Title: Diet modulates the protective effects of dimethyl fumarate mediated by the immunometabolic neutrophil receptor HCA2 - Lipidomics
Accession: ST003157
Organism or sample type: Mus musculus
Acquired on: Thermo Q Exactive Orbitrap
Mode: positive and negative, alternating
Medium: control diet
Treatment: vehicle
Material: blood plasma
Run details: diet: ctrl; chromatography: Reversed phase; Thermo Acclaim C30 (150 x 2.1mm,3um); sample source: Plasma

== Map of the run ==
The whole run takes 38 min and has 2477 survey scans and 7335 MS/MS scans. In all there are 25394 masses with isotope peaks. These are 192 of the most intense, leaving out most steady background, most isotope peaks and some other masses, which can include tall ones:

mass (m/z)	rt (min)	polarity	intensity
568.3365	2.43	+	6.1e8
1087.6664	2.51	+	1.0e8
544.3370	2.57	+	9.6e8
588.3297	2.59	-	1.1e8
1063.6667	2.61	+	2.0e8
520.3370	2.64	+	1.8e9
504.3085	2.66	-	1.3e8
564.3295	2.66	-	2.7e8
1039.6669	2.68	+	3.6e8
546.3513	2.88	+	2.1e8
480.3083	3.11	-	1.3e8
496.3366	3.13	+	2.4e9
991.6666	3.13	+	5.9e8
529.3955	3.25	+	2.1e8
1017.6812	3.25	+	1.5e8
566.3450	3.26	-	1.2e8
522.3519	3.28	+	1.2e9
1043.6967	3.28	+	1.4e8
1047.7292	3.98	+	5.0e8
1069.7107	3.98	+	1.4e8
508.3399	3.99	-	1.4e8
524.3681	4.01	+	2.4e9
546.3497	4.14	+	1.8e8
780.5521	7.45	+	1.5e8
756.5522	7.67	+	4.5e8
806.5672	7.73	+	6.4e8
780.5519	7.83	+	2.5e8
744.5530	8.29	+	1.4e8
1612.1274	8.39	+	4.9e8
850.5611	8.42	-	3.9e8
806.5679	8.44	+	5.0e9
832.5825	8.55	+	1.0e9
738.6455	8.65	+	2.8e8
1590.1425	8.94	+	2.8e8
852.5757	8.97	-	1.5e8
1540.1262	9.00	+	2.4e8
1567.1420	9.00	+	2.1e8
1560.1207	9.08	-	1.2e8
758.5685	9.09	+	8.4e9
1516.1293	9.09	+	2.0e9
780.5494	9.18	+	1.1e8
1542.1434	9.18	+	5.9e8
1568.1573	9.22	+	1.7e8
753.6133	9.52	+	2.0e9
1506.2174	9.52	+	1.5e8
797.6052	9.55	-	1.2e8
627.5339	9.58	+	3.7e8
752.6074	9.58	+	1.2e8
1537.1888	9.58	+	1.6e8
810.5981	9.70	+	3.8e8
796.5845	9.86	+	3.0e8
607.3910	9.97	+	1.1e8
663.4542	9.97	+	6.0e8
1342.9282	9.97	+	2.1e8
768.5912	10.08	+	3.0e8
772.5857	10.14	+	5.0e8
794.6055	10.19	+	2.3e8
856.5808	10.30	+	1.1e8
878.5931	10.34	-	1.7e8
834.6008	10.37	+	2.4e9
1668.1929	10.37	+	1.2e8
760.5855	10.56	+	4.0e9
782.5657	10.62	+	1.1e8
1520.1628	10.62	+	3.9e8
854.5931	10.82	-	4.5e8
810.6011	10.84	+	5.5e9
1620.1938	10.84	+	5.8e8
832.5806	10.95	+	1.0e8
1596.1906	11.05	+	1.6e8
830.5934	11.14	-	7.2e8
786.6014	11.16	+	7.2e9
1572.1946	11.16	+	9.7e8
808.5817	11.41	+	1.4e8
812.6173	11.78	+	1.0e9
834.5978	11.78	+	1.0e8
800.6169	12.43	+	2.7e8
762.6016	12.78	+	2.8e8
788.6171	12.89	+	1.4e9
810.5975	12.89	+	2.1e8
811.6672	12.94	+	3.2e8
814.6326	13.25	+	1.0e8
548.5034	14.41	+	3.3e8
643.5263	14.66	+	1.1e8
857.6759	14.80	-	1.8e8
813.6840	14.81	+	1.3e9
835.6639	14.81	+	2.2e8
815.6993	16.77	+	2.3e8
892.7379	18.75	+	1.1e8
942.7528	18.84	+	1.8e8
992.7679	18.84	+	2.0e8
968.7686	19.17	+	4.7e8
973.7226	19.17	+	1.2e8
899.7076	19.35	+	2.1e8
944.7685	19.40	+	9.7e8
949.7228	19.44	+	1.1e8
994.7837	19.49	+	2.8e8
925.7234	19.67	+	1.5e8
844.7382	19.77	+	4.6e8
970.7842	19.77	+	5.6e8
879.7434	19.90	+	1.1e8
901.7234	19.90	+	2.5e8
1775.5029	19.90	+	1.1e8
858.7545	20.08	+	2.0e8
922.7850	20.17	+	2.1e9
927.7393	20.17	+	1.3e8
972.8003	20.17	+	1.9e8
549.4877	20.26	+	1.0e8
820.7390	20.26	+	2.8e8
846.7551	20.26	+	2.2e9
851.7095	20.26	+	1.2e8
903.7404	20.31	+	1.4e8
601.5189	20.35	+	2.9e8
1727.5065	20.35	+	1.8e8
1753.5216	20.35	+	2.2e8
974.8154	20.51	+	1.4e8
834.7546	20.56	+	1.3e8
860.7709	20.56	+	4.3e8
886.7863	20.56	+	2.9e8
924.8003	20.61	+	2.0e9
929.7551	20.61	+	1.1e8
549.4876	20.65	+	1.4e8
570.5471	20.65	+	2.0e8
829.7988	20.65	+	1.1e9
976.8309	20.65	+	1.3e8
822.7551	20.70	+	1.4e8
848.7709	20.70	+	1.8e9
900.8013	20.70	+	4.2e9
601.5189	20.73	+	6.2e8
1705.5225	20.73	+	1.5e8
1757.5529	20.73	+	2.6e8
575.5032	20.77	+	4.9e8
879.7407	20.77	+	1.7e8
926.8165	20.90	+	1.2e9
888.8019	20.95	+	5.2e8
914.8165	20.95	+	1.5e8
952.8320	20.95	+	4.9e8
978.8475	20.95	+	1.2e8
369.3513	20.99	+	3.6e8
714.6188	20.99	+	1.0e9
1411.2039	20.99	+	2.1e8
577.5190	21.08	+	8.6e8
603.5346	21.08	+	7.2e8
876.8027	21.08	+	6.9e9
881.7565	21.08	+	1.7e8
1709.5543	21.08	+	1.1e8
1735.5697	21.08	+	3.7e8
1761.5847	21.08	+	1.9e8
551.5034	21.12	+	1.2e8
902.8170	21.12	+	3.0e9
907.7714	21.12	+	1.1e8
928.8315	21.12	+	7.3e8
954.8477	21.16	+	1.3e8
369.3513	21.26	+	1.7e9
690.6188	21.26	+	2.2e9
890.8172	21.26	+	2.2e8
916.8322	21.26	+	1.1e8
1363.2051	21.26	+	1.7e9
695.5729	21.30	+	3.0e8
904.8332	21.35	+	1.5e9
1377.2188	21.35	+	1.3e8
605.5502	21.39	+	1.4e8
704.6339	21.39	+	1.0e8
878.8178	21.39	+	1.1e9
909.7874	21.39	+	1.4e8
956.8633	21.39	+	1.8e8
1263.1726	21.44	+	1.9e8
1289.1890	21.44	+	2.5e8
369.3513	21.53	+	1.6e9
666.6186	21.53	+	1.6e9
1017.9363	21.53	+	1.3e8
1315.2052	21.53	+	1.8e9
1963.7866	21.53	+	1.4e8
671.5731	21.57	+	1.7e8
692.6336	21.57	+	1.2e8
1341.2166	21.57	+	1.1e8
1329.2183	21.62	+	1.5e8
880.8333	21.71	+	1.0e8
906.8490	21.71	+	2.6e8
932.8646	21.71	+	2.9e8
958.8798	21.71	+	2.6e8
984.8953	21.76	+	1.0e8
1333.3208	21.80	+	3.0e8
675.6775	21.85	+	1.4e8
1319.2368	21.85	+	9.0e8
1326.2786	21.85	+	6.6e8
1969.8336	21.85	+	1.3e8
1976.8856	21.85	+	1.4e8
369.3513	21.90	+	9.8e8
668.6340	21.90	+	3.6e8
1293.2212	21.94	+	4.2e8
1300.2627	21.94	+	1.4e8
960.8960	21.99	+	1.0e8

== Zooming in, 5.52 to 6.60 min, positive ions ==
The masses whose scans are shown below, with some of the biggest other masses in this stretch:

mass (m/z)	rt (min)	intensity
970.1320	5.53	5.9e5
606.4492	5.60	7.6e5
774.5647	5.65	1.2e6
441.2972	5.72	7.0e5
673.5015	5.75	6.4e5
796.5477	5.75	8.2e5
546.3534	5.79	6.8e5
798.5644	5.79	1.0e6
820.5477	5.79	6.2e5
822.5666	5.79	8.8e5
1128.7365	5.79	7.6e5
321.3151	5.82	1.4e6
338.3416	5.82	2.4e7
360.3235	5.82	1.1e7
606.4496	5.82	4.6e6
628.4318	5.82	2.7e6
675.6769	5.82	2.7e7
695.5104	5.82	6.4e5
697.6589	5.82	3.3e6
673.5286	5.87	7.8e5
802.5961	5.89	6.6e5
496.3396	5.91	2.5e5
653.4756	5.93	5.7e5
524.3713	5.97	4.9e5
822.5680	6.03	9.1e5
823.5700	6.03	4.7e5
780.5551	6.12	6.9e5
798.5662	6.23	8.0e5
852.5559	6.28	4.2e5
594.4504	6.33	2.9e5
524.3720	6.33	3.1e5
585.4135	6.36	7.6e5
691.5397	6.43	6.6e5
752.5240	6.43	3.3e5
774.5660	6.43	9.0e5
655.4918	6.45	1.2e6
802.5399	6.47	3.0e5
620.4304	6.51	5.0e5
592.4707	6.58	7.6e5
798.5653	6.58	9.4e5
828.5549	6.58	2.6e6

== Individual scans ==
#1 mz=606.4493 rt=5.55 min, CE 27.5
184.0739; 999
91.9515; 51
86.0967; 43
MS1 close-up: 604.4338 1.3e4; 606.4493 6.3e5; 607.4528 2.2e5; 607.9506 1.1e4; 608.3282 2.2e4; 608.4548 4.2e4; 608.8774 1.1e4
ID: Likely formula C32H64NO7P ([M+H]+, ion C32H65NO7P+). Likely class: Glycerophospholipids.
Peak assignments:
- 86.0967 C5H12N+
- 184.0739 C5H15NO4P+

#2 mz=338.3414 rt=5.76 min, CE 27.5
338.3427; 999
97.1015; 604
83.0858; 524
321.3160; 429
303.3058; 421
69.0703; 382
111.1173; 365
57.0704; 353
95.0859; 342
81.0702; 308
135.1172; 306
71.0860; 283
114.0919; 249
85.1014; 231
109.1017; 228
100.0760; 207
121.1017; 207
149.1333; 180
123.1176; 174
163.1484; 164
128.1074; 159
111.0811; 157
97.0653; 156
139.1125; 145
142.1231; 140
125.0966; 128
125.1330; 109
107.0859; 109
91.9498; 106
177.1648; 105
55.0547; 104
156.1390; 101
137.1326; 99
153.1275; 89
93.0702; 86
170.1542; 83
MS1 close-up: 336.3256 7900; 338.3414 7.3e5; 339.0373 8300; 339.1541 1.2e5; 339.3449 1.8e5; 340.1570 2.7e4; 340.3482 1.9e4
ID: Lipid FA 22:1 amide (C22H43NO, [M+H]+), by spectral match. The chain is known only by its carbons and double bonds. (fatty acid amide).
Peak assignments:
- 55.0547 C4H7+
- 57.0704 C4H9+
- 69.0703 C5H9+
- 71.0860 C5H11+
- 81.0702 C6H9+
- 83.0858 C6H11+
- 85.1014 C6H13+
- 93.0702 C7H9+
- 95.0859 C7H11+
- 97.0653 C6H9O+
- 97.1015 C7H13+
- 100.0760 C5H10NO+
- 107.0859 C8H11+
- 109.1017 C8H13+
- 111.0811 C7H11O+
- 111.1173 C8H15+
- 114.0919 C6H12NO+
- 121.1017 C9H13+
- 123.1176 C9H15+
- 125.0966 C8H13O+
- 125.1330 C9H17+
- 128.1074 C7H14NO+
- 135.1172 C10H15+
- 137.1326 C10H17+
- 139.1125 C9H15O+
- 142.1231 C8H16NO+
- 149.1333 C11H17+
- 156.1390 C9H18NO+
- 163.1484 C12H19+
- 170.1542 C10H20NO+
- 177.1648 C13H21+
- 303.3058 C22H39+ loss of H2O + NH3
- 321.3160 C22H41O+ loss of NH3
- 338.3427 C22H44NO+ (precursor)

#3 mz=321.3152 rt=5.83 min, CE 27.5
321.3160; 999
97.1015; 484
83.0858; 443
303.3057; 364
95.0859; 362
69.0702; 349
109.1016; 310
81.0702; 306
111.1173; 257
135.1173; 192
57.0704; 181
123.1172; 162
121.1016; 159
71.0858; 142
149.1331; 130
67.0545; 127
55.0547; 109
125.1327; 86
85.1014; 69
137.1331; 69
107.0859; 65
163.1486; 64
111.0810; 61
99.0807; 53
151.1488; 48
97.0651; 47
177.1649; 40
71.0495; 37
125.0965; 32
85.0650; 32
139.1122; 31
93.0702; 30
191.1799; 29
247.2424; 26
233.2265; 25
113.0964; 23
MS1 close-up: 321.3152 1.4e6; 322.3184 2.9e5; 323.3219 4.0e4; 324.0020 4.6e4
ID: Appears at about the same time as scan 2, and the two masses fit one molecule, C22H43NO, as [M+H]+ there and [M+H-NH3]+ here. That would make the ion C22H41O+.
Peak assignments:
- 55.0547 C4H7+
- 57.0704 C4H9+
- 67.0545 C5H7+
- 69.0702 C5H9+
- 71.0495 C4H7O+
- 71.0858 C5H11+
- 81.0702 C6H9+
- 83.0858 C6H11+
- 85.0650 C5H9O+
- 85.1014 C6H13+
- 93.0702 C7H9+
- 95.0859 C7H11+
- 97.0651 C6H9O+
- 97.1015 C7H13+
- 99.0807 C6H11O+
- 107.0859 C8H11+
- 109.1016 C8H13+
- 111.0810 C7H11O+
- 111.1173 C8H15+
- 113.0964 C7H13O+
- 121.1016 C9H13+
- 123.1172 C9H15+
- 125.0965 C8H13O+
- 125.1327 C9H17+
- 135.1173 C10H15+
- 137.1331 C10H17+
- 139.1122 C9H15O+
- 149.1331 C11H17+
- 151.1488 C11H19+
- 163.1486 C12H19+
- 177.1649 C13H21+
- 191.1799 C14H23+
- 233.2265 C17H29+ loss of C5H12O
- 247.2424 C18H31+ loss of C4H10O
- 303.3057 C22H39+ loss of H2O
- 321.3160 C22H41O+ (precursor)

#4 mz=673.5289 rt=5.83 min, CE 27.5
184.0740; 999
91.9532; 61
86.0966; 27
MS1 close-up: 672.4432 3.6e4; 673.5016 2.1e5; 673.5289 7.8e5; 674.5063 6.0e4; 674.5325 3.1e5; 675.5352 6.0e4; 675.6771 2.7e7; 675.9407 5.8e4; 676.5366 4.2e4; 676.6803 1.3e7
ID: SM 32:2;O2, C37H73N2O6P, [M+H]+; sphingomyelin by its class-specific fragments. Only the total of carbons and double bonds is known.
Peak assignments:
- 184.0740 C5H15NO4P+

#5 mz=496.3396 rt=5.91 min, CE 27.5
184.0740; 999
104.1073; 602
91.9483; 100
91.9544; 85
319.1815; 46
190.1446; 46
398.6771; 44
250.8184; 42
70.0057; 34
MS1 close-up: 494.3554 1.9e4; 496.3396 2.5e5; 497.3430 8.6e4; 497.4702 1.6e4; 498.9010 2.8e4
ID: [M+H]+ of LPC 16:0, C24H50NO7P (rule-based lipid annotation).
Peak assignments:
- 104.1073 C5H14NO+
- 184.0740 C5H15NO4P+
- 190.1446 C9H20NO3+

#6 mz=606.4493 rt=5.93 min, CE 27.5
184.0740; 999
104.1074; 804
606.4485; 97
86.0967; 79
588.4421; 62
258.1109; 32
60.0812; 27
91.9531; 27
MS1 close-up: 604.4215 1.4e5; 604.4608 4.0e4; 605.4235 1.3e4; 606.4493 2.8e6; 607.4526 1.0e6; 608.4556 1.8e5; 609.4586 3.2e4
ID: Lipid: LPC 24:1 (C32H64NO7P, [M+H]+). The chain is known only by its carbons and double bonds.
Peak assignments:
- 86.0967 C5H12N+
- 104.1074 C5H14NO+
- 184.0740 C5H15NO4P+
- 588.4421 C32H63NO6P+ loss of H2O
- 606.4485 C32H65NO7P+ (precursor)

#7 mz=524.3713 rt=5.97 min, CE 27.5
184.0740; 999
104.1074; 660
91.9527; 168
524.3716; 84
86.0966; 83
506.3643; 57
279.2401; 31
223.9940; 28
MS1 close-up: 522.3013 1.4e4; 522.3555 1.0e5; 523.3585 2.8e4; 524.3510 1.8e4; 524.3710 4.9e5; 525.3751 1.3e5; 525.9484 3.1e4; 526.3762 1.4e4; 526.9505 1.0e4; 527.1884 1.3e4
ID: Level 3: LPC 18:0 | C26H54NO7P | [M+H]+. The spectrum gives chain length, not branching or attachment site.
Peak assignments:
- 86.0966 C5H12N+
- 104.1074 C5H14NO+
- 184.0740 C5H15NO4P+
- 506.3643 C26H53NO6P+ loss of H2O
- 524.3716 C26H55NO7P+ (precursor)

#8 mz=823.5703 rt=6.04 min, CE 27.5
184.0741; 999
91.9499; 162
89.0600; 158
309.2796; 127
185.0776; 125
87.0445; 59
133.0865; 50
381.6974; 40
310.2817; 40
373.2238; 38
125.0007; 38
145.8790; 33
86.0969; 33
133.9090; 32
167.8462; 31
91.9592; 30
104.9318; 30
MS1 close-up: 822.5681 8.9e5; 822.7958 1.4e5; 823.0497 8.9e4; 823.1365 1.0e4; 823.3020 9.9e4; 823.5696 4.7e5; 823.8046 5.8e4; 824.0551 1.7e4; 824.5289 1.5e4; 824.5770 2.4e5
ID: Small ions: 89.0600 C4H9O2+, 87.0445 C4H7O2+.

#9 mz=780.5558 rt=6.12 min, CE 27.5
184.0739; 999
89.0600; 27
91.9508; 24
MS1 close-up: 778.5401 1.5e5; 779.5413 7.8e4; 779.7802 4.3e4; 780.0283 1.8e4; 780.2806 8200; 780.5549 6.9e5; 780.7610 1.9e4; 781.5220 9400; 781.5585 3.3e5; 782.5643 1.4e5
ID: [M+H]+ of PC 36:5, C44H78NO8P (rule-based lipid annotation). Only the total of carbons and double bonds is known.
Peak assignments:
- 184.0739 C5H15NO4P+

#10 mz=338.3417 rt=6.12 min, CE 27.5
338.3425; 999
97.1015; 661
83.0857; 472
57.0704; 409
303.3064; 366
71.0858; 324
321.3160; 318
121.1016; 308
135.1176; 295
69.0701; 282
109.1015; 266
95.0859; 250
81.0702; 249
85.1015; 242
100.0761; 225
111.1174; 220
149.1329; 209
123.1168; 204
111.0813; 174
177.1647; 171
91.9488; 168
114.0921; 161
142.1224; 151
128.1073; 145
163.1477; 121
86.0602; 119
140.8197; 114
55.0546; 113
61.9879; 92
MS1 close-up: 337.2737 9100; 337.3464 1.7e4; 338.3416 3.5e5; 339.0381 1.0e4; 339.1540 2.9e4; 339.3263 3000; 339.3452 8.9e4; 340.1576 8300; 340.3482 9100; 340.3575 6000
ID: Lipid FA 22:1 amide (C22H43NO, [M+H]+), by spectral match. Class: fatty acid amide.
Peak assignments:
- 55.0546 C4H7+
- 57.0704 C4H9+
- 69.0701 C5H9+
- 71.0858 C5H11+
- 81.0702 C6H9+
- 83.0857 C6H11+
- 85.1015 C6H13+
- 86.0602 C4H8NO+
- 95.0859 C7H11+
- 97.1015 C7H13+
- 100.0761 C5H10NO+
- 109.1015 C8H13+
- 111.0813 C7H11O+
- 111.1174 C8H15+
- 114.0921 C6H12NO+
- 121.1016 C9H13+
- 123.1168 C9H15+
- 128.1073 C7H14NO+
- 135.1176 C10H15+
- 142.1224 C8H16NO+
- 149.1329 C11H17+
- 163.1477 C12H19+
- 177.1647 C13H21+
- 303.3064 C22H39+ loss of H2O + NH3
- 321.3160 C22H41O+ loss of NH3
- 338.3425 C22H44NO+ (precursor)

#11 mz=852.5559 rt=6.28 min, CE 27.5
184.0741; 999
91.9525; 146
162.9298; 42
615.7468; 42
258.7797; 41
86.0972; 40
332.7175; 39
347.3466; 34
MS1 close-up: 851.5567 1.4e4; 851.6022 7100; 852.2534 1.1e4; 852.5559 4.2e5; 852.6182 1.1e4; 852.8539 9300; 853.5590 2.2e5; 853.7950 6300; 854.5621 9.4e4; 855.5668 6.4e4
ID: phosphatidylcholine; PC 42:11; C50H78NO8P; [M+H]+.
Peak assignments:
- 86.0972 C5H12N+
- 184.0741 C5H15NO4P+

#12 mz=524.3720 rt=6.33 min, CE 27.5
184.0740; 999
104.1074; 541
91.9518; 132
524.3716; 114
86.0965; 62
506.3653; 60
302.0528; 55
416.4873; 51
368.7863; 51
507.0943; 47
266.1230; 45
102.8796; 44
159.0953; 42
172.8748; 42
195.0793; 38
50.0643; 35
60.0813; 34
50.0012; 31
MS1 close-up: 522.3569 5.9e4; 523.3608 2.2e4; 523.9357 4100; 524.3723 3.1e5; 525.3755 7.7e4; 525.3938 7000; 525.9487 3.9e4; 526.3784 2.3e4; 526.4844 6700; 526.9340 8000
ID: LPC 18:0, C26H54NO7P, [M+H]+; lysophosphatidylcholine by its class-specific fragments. The spectrum gives chain length, not branching or attachment site.
Peak assignments:
- 86.0965 C5H12N+
- 104.1074 C5H14NO+
- 184.0740 C5H15NO4P+
- 506.3653 C26H53NO6P+ loss of H2O
- 524.3716 C26H55NO7P+ (precursor)

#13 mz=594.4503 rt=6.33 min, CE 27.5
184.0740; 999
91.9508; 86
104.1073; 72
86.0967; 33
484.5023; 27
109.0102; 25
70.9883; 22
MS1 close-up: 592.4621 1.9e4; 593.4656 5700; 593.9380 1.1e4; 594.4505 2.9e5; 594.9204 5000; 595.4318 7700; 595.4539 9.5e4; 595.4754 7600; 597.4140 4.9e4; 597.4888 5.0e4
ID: LPC 23:0, C31H64NO7P, [M+H]+; lysophosphatidylcholine by its class-specific fragments.
Peak assignments:
- 104.1073 C5H14NO+
- 184.0740 C5H15NO4P+

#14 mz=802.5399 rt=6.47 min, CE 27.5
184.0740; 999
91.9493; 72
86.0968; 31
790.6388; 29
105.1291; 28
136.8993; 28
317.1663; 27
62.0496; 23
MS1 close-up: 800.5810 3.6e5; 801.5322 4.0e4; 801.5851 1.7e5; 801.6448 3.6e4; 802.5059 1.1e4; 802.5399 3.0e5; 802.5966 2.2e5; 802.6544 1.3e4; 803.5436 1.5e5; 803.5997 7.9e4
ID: Fragments are those of a phosphatidylcholine. Mass fits PC 38:8, C46H76NO8P, as [M+H]+.
Peak assignments:
- 184.0740 C5H15NO4P+

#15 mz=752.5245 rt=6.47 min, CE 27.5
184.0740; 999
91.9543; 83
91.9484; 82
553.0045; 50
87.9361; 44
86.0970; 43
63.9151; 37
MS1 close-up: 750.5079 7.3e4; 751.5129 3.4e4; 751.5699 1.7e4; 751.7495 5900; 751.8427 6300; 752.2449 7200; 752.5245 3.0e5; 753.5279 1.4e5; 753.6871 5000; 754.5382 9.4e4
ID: phosphatidylcholine; PC 34:5; C42H74NO8P; [M+H]+. Sum composition; the individual chains are not resolved.
Peak assignments:
- 86.0970 C5H12N+
- 184.0740 C5H15NO4P+

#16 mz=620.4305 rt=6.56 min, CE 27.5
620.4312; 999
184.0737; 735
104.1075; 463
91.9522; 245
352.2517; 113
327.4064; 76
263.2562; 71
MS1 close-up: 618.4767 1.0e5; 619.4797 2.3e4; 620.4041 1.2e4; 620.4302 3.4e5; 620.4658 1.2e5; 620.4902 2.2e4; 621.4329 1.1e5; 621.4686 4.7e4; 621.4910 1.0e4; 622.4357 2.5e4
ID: phosphatidylcholine; PC 24:1; C32H62NO8P; [M+H]+. Sum composition; the individual chains are not resolved.
Peak assignments:
- 104.1075 C5H14NO+
- 184.0737 C5H15NO4P+
- 352.2517 C20H34NO4+
- 620.4312 C32H63NO8P+ (precursor)

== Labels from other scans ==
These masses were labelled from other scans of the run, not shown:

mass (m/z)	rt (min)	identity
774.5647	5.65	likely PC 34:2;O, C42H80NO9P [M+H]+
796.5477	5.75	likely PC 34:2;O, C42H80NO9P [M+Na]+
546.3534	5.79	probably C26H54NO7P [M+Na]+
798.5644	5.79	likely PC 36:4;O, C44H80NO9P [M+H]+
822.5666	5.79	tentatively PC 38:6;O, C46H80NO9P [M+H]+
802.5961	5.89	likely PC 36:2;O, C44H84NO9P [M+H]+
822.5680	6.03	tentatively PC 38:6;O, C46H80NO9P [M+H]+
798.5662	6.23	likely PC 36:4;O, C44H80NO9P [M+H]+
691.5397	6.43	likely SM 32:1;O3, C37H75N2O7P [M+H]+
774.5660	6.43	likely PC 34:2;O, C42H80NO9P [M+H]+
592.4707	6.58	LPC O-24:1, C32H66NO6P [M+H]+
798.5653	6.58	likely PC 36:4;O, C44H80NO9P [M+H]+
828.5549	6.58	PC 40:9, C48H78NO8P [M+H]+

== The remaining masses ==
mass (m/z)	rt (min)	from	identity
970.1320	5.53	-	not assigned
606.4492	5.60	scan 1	probably C32H64NO7P [M+H]+
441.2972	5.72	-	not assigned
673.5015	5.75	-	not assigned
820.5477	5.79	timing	probably [M+Na]+ of the molecule that gives 798.5644 (likely PC 36:4;O)
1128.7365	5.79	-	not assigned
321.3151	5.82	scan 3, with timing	probably [M+H-NH3]+ of the molecule that gives 338.3416 (putatively FA 22:1 amide), usually a lab contaminant
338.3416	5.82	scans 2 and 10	putatively FA 22:1 amide, C22H43NO [M+H]+, usually a lab contaminant
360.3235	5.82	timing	probably [M+Na]+ of the molecule that gives 338.3416 (putatively FA 22:1 amide), usually a lab contaminant
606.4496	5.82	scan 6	LPC 24:1, C32H64NO7P [M+H]+
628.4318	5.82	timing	probably [M+Na]+ of the molecule that gives 606.4496 (LPC 24:1)
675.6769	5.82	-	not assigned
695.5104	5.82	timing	probably [M+Na]+ of the molecule that gives 673.5286 (SM 32:2;O2)
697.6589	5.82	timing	probably [2M+Na]+ of the molecule that gives 338.3416 (putatively FA 22:1 amide), usually a lab contaminant
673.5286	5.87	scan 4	SM 32:2;O2, C37H73N2O6P [M+H]+
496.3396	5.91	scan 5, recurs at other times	LPC 16:0, C24H50NO7P [M+H]+ (perhaps background, or a peak's tail)
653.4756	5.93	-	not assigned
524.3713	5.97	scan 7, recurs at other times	LPC 18:0, C26H54NO7P [M+H]+ (perhaps background, or a peak's tail)
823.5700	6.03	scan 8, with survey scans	probably an isotope peak of 822.5680
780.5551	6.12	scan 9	PC 36:5, C44H78NO8P [M+H]+
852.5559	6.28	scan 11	PC 42:11, C50H78NO8P [M+H]+
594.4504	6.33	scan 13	LPC 23:0, C31H64NO7P [M+H]+
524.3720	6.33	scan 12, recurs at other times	LPC 18:0, C26H54NO7P [M+H]+ (perhaps background, or a peak's tail)
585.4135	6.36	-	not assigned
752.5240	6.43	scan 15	PC 34:5, C42H74NO8P [M+H]+
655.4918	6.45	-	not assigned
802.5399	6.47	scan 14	PC 38:8, C46H76NO8P [M+H]+
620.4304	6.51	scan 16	PC 24:1, C32H62NO8P [M+H]+

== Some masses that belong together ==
- At 5.79 min, 2 masses probably come from one molecule, likely PC 36:4;O (C44H80NO9P): 798.5644 [M+H]+ and 820.5477 [M+Na]+.
- At 5.82 min, 4 masses probably come from one molecule, putatively FA 22:1 amide (C22H43NO), usually a lab contaminant: 338.3416 [M+H]+, 360.3235 [M+Na]+, 697.6589 [2M+Na]+ and 321.3151 [M+H-NH3]+.
- At 5.82 min, 2 masses probably come from one molecule, LPC 24:1 (C32H64NO7P): 606.4496 [M+H]+ and 628.4318 [M+Na]+.
- At 5.87 min, 2 masses probably come from one molecule, SM 32:2;O2 (C37H73N2O6P): 673.5286 [M+H]+ and 695.5104 [M+Na]+.